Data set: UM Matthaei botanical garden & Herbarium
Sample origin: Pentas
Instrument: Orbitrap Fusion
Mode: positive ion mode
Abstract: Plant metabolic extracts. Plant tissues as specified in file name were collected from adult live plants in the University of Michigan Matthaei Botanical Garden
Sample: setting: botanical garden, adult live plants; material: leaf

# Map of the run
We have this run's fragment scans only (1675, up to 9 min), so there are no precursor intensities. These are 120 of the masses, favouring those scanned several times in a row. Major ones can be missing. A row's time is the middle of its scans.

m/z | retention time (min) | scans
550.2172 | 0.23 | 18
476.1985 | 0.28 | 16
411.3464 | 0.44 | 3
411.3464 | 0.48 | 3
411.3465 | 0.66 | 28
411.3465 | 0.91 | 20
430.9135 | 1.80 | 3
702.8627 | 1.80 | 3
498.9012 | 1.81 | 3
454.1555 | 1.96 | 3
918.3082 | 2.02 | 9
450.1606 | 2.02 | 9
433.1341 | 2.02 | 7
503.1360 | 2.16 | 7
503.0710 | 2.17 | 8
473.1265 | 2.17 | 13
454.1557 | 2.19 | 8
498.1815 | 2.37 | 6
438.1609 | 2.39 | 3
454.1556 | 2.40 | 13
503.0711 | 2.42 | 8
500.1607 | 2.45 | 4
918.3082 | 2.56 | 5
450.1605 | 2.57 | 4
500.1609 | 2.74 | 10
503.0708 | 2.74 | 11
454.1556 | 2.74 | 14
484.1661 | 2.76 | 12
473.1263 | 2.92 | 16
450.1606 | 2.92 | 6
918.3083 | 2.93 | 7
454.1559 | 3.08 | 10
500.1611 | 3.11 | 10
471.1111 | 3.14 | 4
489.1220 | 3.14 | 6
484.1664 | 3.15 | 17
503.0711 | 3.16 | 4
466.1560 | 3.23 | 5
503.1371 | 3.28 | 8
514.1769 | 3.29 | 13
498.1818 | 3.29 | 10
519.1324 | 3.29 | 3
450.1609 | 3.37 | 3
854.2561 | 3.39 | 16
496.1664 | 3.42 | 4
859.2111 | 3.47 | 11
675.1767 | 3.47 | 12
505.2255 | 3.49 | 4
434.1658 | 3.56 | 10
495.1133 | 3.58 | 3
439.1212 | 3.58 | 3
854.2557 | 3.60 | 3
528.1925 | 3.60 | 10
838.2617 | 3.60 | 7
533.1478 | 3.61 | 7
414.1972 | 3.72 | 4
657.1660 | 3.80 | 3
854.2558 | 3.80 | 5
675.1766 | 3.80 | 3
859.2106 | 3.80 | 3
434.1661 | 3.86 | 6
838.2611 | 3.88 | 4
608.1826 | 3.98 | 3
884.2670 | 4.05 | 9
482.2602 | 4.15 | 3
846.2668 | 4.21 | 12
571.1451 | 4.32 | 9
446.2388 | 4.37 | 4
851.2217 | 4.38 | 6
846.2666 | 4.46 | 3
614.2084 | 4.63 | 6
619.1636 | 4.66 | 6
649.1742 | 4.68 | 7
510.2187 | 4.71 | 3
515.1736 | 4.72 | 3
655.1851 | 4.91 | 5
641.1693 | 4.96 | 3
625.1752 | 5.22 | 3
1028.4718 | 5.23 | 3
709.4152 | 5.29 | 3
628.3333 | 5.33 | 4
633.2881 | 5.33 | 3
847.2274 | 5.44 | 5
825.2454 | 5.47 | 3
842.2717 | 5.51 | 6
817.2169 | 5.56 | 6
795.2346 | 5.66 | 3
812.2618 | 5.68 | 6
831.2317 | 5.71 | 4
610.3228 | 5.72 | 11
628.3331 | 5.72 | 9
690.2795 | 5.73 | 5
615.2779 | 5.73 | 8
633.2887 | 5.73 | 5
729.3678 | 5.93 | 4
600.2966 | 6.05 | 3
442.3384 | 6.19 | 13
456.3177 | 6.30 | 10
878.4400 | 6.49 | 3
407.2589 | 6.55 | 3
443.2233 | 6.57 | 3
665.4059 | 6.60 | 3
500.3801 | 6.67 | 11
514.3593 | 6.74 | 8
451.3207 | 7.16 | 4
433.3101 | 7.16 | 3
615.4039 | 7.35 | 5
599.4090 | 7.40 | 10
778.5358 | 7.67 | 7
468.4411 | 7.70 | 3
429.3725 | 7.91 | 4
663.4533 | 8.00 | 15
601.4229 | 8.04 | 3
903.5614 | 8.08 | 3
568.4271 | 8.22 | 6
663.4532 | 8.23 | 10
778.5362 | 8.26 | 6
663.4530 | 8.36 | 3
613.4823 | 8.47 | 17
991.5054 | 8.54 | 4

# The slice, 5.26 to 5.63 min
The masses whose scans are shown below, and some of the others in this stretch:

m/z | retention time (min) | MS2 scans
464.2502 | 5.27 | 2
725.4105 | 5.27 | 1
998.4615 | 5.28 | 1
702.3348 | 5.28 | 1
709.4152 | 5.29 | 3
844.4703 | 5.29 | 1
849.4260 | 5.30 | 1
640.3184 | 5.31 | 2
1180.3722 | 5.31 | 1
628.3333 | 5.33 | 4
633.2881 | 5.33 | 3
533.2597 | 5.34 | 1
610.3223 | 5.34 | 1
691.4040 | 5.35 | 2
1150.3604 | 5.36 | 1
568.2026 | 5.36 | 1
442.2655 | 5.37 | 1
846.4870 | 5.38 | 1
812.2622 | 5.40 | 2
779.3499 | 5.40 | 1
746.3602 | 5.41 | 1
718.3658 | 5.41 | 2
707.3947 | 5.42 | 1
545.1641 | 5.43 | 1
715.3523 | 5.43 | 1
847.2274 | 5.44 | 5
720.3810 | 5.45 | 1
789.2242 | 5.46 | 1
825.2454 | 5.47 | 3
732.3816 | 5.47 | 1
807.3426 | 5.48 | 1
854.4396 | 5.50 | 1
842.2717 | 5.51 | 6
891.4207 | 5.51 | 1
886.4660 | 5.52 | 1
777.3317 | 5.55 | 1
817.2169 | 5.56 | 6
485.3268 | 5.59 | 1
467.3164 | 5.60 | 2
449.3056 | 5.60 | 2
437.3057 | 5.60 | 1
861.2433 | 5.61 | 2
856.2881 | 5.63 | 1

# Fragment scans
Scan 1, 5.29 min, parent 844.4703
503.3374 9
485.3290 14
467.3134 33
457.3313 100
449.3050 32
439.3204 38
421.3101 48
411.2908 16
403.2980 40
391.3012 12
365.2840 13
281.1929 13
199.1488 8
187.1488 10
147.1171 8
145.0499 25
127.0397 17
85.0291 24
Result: Likely formula C42H66O16 ([M+NH4]+, ion C42H70NO16+).

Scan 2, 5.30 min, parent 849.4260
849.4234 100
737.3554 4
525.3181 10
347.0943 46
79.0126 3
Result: Comes out with scan 1, and the two masses fit one molecule, C42H66O16, as [M+NH4]+ there and [M+Na]+ here. The ion is then C42H66NaO16+.
Possible structures for C42H66O16 [M+Na]+ (probability):
- CC1(C)CCC2(C(=O)OC3OC(COC4OC(CO)C(O)C(O)C4O)C(O)C(O)C3O)CCC3(C)C(=CCC4C5(C)CCC(O)C(C)(C(=O)O)C5CCC43C)C2C1O (0.30)
- C=C(C(=O)O)C1CCC2(C)C(CC=C3C4CC(C)(C)CCC4(C(=O)OC4OC(COC5OC(CO)C(O)C(O)C5O)C(O)C(O)C4O)C(O)CC32C)C1(C)CCCO (0.09)
- other (0.61)

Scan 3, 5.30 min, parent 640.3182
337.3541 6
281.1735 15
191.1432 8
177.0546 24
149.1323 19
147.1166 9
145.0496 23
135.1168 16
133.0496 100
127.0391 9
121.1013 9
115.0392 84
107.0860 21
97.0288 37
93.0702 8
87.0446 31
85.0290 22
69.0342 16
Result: Likely formula C28H46O15 ([M+NH4]+, ion C28H50NO15+).

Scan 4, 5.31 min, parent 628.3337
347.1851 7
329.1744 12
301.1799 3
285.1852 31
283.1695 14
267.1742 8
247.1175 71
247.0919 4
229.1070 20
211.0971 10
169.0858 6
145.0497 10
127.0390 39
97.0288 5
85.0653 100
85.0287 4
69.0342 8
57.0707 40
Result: Tentatively 3',4'-Didesulfo-4-carboxyatractyloside, C=C1C2CCC3C4(C)CC(OC5OC(CO)C(O)C(O)C5OC(=O)CC(C)C)CC(C(=O)O)(C(=O)O)C4CCC3(C2)C1O or a related isomer (C31H46O12, [M+NH4]+).

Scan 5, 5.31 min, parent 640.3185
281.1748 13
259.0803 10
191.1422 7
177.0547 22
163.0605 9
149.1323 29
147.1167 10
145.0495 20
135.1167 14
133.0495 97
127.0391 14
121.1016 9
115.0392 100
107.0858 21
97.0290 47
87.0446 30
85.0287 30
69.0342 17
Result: Peaks explained: 133.0495 C5H9O4+, 115.0392 C5H7O3+. Likely formula C28H46O15 ([M+NH4]+, ion C28H50NO15+).

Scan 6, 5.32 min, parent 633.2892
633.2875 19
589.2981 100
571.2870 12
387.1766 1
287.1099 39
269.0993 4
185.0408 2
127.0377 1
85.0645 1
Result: Comes out with scan 4, and together they fit one molecule, C31H46O12, as [M+NH4]+ there and [M+Na]+ here. Precursor loses CO2 to 589.2981. Fragment formulas: 589.2981 C30H46NaO10+, 287.1099 C11H20NaO7+. Tentatively 3',4'-Didesulfo-4-carboxyatractyloside, C=C1C2CCC3C4(C)CC(OC5OC(CO)C(O)C(O)C5OC(=O)CC(C)C)CC(C(=O)O)(C(=O)O)C4CCC3(C2)C1O or a related isomer (C31H46O12, [M+Na]+).
Possible structures for C31H46O12 [M+Na]+ (probability):
- 3',4'-Didesulfo-4-carboxyatractyloside, C=C1C2CCC3C4(C)CC(OC5OC(CO)C(O)C(O)C5OC(=O)CC(C)C)CC(C(=O)O)(C(=O)O)C4CCC3(C2)C1O (0.39)
- other (0.61)

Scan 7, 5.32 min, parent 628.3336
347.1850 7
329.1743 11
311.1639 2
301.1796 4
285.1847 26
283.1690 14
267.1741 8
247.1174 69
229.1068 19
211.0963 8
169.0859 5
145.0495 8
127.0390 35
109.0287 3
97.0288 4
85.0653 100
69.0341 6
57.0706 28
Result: Fragment formulas: 285.1847 C19H25O2+, 247.1174 C11H19O6+, 229.1068 C11H17O5+, 127.0390 C6H7O3+, 85.0653 C5H9O+, 57.0706 C4H9+. Tentatively 3',4'-Didesulfo-4-carboxyatractyloside, C=C1C2CCC3C4(C)CC(OC5OC(CO)C(O)C(O)C5OC(=O)CC(C)C)CC(C(=O)O)(C(=O)O)C4CCC3(C2)C1O or a related isomer (C31H46O12, [M+NH4]+).

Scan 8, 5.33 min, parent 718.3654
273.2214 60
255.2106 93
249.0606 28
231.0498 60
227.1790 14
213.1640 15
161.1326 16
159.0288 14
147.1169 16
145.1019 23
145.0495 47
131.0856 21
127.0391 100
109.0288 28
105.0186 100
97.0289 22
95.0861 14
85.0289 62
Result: Tentative composition C34H56NO15+.

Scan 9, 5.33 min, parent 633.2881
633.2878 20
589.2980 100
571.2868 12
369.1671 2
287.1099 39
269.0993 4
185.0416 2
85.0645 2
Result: Appears at about the same time as scan 4, and the two masses fit one molecule, C31H46O12, as [M+NH4]+ there and [M+Na]+ here. Precursor loses CO2 to 589.2980. Tentatively 3',4'-Didesulfo-4-carboxyatractyloside, C=C1C2CCC3C4(C)CC(OC5OC(CO)C(O)C(O)C5OC(=O)CC(C)C)CC(C(=O)O)(C(=O)O)C4CCC3(C2)C1O or a related isomer (C31H46O12, [M+Na]+).
Possible structures for C31H46O12 [M+Na]+ (probability):
- 3',4'-Didesulfo-4-carboxyatractyloside, C=C1C2CCC3C4(C)CC(OC5OC(CO)C(O)C(O)C5OC(=O)CC(C)C)CC(C(=O)O)(C(=O)O)C4CCC3(C2)C1O (0.39)
- other (0.61)

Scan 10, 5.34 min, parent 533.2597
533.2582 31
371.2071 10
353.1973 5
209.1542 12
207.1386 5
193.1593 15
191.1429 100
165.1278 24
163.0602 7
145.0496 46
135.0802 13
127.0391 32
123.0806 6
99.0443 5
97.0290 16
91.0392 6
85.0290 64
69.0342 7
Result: Peaks explained: 191.1429 C13H19O+, 145.0496 C6H9O4+, 127.0391 C6H7O3+, 85.0290 C4H5O2+. Ion formula C25H41O12+; adduct and structure open.

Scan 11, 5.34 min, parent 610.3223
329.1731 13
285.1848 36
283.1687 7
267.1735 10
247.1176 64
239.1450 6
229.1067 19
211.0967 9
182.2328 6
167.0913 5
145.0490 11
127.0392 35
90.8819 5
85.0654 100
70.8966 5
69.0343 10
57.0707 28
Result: Likely formula C31H44O11 ([M+NH4]+, ion C31H48NO11+).

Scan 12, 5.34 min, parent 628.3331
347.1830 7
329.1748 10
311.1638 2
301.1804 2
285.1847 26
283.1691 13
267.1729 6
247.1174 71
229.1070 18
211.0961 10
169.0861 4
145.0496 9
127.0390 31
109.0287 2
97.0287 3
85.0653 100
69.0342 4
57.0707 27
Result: Fragment formulas: 247.1174 C11H19O6+, 127.0390 C6H7O3+, 85.0653 C5H9O+. Tentatively 3',4'-Didesulfo-4-carboxyatractyloside, C=C1C2CCC3C4(C)CC(OC5OC(CO)C(O)C(O)C5OC(=O)CC(C)C)CC(C(=O)O)(C(=O)O)C4CCC3(C2)C1O or a related isomer (C31H46O12, [M+NH4]+).

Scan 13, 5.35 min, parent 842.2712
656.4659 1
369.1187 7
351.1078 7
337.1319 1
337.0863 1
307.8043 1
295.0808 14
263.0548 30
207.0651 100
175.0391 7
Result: Peaks explained: 263.0548 C13H11O6+, 207.0651 C11H11O4+. Tentative composition C37H48NO21+.

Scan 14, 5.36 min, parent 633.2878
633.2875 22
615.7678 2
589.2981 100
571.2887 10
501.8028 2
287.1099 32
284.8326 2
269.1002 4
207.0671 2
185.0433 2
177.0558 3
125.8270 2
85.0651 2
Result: Elutes with scan 4, and together they fit one molecule, C31H46O12, as [M+NH4]+ there and [M+Na]+ here. Precursor loses CO2 to 589.2981. Tentatively 3',4'-Didesulfo-4-carboxyatractyloside, C=C1C2CCC3C4(C)CC(OC5OC(CO)C(O)C(O)C5OC(=O)CC(C)C)CC(C(=O)O)(C(=O)O)C4CCC3(C2)C1O or a related isomer (C31H46O12, [M+Na]+).
Possible structures for C31H46O12 [M+Na]+ (probability):
- 3',4'-Didesulfo-4-carboxyatractyloside, C=C1C2CCC3C4(C)CC(OC5OC(CO)C(O)C(O)C5OC(=O)CC(C)C)CC(C(=O)O)(C(=O)O)C4CCC3(C2)C1O (0.39)
- other (0.61)

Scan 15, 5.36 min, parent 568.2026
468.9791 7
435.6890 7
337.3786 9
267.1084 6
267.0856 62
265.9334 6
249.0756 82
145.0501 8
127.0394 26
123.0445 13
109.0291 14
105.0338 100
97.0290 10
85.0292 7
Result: Fragment formulas: 267.0856 C13H15O6+, 249.0756 C13H13O5+, 127.0394 C6H7O3+, 105.0338 C7H5O+. Tentatively O=C(OCC1OC(OC2OC(COC(=O)c3ccccc3)C(O)C(O)C2O)C(O)C(O)C1O)c1ccccc1 or a related isomer (C26H30O13, [M+NH4]+). Class: Organooxygen compounds.
Possible structures for C26H30O13 [M+NH4]+ (probability):
- O=C(OCC1OC(OC2OC(COC(=O)c3ccccc3)C(O)C(O)C2O)C(O)C(O)C1O)c1ccccc1 (0.33)
- O=C(OCC1OC(OCC2OC(OC(=O)c3ccccc3)C(O)C(O)C2O)C(O)C(O)C1O)c1ccccc1 (0.27)
- O=C(OCC1OC(OC2(CO)OC(COC(=O)c3ccccc3)C(O)C2O)C(O)C(O)C1O)c1ccccc1 (0.04)
- other (0.36)

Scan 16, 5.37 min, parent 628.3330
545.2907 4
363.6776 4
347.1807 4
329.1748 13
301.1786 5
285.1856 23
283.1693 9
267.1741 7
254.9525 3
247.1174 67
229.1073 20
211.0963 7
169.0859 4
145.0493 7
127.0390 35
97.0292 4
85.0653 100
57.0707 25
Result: Assigned product ions: 247.1174 C11H19O6+, 127.0390 C6H7O3+, 85.0653 C5H9O+, 57.0707 C4H9+. Tentatively 3',4'-Didesulfo-4-carboxyatractyloside, C=C1C2CCC3C4(C)CC(OC5OC(CO)C(O)C(O)C5OC(=O)CC(C)C)CC(C(=O)O)(C(=O)O)C4CCC3(C2)C1O or a related isomer (C31H46O12, [M+NH4]+). Class: Prenol lipids.

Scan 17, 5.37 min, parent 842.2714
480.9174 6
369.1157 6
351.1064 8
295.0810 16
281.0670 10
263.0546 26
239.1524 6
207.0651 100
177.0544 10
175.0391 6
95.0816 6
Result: Tentative composition C37H48NO21+.

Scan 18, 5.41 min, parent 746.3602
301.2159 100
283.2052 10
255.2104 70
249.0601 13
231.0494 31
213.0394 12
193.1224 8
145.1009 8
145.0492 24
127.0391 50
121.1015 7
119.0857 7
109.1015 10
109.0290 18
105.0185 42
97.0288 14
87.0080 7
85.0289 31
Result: Likely formula C35H52O16 ([M+NH4]+, ion C35H56NO16+). Class: Prenol lipids. This scan alone may not settle the call.

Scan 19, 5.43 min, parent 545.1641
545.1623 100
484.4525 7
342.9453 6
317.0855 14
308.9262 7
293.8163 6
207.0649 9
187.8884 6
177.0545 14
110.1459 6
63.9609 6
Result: Ion formula C25H30NaO12+; adduct and structure open. This scan alone may not settle the call.

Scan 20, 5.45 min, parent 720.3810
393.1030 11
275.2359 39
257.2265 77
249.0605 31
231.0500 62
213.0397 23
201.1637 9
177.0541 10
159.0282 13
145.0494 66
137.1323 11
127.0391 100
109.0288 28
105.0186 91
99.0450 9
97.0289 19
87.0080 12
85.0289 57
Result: Tentative composition C34H58NO15+.

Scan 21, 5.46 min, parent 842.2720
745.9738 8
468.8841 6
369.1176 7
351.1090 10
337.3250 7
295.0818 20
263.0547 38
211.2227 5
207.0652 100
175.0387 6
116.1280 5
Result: Fragments: 263.0547 C13H11O6+, 207.0652 C11H11O4+. Tentative composition C37H48NO21+.

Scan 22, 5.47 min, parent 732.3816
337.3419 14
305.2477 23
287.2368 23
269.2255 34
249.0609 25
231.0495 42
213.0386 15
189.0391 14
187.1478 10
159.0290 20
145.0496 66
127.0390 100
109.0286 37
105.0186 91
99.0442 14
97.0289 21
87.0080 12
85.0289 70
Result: Likely formula C35H54O15 ([M+NH4]+, ion C35H58NO15+).

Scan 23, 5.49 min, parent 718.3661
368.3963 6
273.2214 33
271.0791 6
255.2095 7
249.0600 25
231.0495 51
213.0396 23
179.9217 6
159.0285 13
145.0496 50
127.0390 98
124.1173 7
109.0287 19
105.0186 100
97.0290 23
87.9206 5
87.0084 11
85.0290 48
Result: Tentative composition C34H56NO15+.

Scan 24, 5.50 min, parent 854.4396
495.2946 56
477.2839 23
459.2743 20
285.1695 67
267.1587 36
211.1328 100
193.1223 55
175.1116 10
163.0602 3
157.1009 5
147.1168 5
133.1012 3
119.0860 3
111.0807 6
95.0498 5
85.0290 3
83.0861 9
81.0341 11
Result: Tentative composition C39H68NO19+.

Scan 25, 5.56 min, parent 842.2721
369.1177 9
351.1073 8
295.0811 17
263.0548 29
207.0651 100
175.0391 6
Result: Tentative composition C37H48NO21+.

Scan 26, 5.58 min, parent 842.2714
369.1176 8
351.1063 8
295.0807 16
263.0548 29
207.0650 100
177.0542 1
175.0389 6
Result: Tentative composition C37H48NO21+.

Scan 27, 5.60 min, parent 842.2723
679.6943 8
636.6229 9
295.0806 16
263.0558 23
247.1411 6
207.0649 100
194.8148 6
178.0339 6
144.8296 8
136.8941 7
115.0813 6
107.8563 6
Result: Assigned product ions: 295.0806 C14H15O7+, 263.0558 C13H11O6+, 207.0649 C11H11O4+, 178.0339 C5H8NO6+. Tentative composition C37H48NO21+.

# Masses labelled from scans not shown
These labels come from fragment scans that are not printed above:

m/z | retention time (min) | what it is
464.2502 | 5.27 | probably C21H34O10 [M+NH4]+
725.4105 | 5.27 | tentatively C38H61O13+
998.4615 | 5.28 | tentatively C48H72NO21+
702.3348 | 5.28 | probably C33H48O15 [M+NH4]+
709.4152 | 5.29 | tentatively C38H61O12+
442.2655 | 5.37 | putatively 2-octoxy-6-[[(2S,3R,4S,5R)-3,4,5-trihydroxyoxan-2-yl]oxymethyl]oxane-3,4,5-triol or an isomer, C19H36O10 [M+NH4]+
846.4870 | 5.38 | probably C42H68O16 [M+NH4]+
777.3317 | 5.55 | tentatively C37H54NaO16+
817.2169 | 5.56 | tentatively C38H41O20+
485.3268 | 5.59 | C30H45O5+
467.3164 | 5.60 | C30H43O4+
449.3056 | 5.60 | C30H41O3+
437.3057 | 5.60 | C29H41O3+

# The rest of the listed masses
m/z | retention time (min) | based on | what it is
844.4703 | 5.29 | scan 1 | probably C42H66O16 [M+NH4]+
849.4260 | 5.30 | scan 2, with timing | probably [M+Na]+ of the molecule that gives 844.4703 (C42H66O16)
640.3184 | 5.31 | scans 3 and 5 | probably C28H46O15 [M+NH4]+
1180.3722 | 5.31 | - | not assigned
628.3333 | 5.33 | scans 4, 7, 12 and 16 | tentatively 3',4'-Didesulfo-4-carboxyatractyloside or an isomer, C31H46O12 [M+NH4]+
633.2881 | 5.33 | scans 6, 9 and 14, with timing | probably [M+Na]+ of the molecule that gives 628.3333 (tentatively 3',4'-Didesulfo-4-carboxyatractyloside or an isomer)
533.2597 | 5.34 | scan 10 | C25H41O12+
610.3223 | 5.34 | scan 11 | probably C31H44O11 [M+NH4]+
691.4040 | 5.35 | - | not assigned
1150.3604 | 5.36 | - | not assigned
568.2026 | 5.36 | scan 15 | tentatively O=C(OCC1OC(OC2OC(COC(=O)c3ccccc3)C(O)C(O)C2O)C(O)C(O)C1O)c1ccccc1 or an isomer, C26H30O13 [M+NH4]+
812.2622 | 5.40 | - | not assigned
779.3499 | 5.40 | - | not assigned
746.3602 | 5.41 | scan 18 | probably C35H52O16 [M+NH4]+
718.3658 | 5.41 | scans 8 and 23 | tentatively C34H56NO15+
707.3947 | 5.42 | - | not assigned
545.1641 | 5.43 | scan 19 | probably C25H30NaO12+
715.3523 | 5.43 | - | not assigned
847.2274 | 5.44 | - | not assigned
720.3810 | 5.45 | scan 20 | tentatively C34H58NO15+
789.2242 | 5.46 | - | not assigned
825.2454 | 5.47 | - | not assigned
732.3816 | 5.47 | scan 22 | probably C35H54O15 [M+NH4]+
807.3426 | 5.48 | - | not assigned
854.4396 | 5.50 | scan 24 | tentatively C39H68NO19+
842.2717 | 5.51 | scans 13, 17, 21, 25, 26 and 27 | tentatively C37H48NO21+
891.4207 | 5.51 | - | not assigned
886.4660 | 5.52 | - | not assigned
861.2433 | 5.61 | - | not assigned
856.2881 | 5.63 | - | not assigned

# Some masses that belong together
- At 5.29 min, 2 masses probably come from one molecule, C42H66O16: 844.4703 [M+NH4]+ and 849.4260 [M+Na]+.
- At 5.33 min, 2 masses probably come from one molecule, tentatively 3',4'-Didesulfo-4-carboxyatractyloside or an isomer (C31H46O12): 628.3333 [M+NH4]+ and 633.2881 [M+Na]+.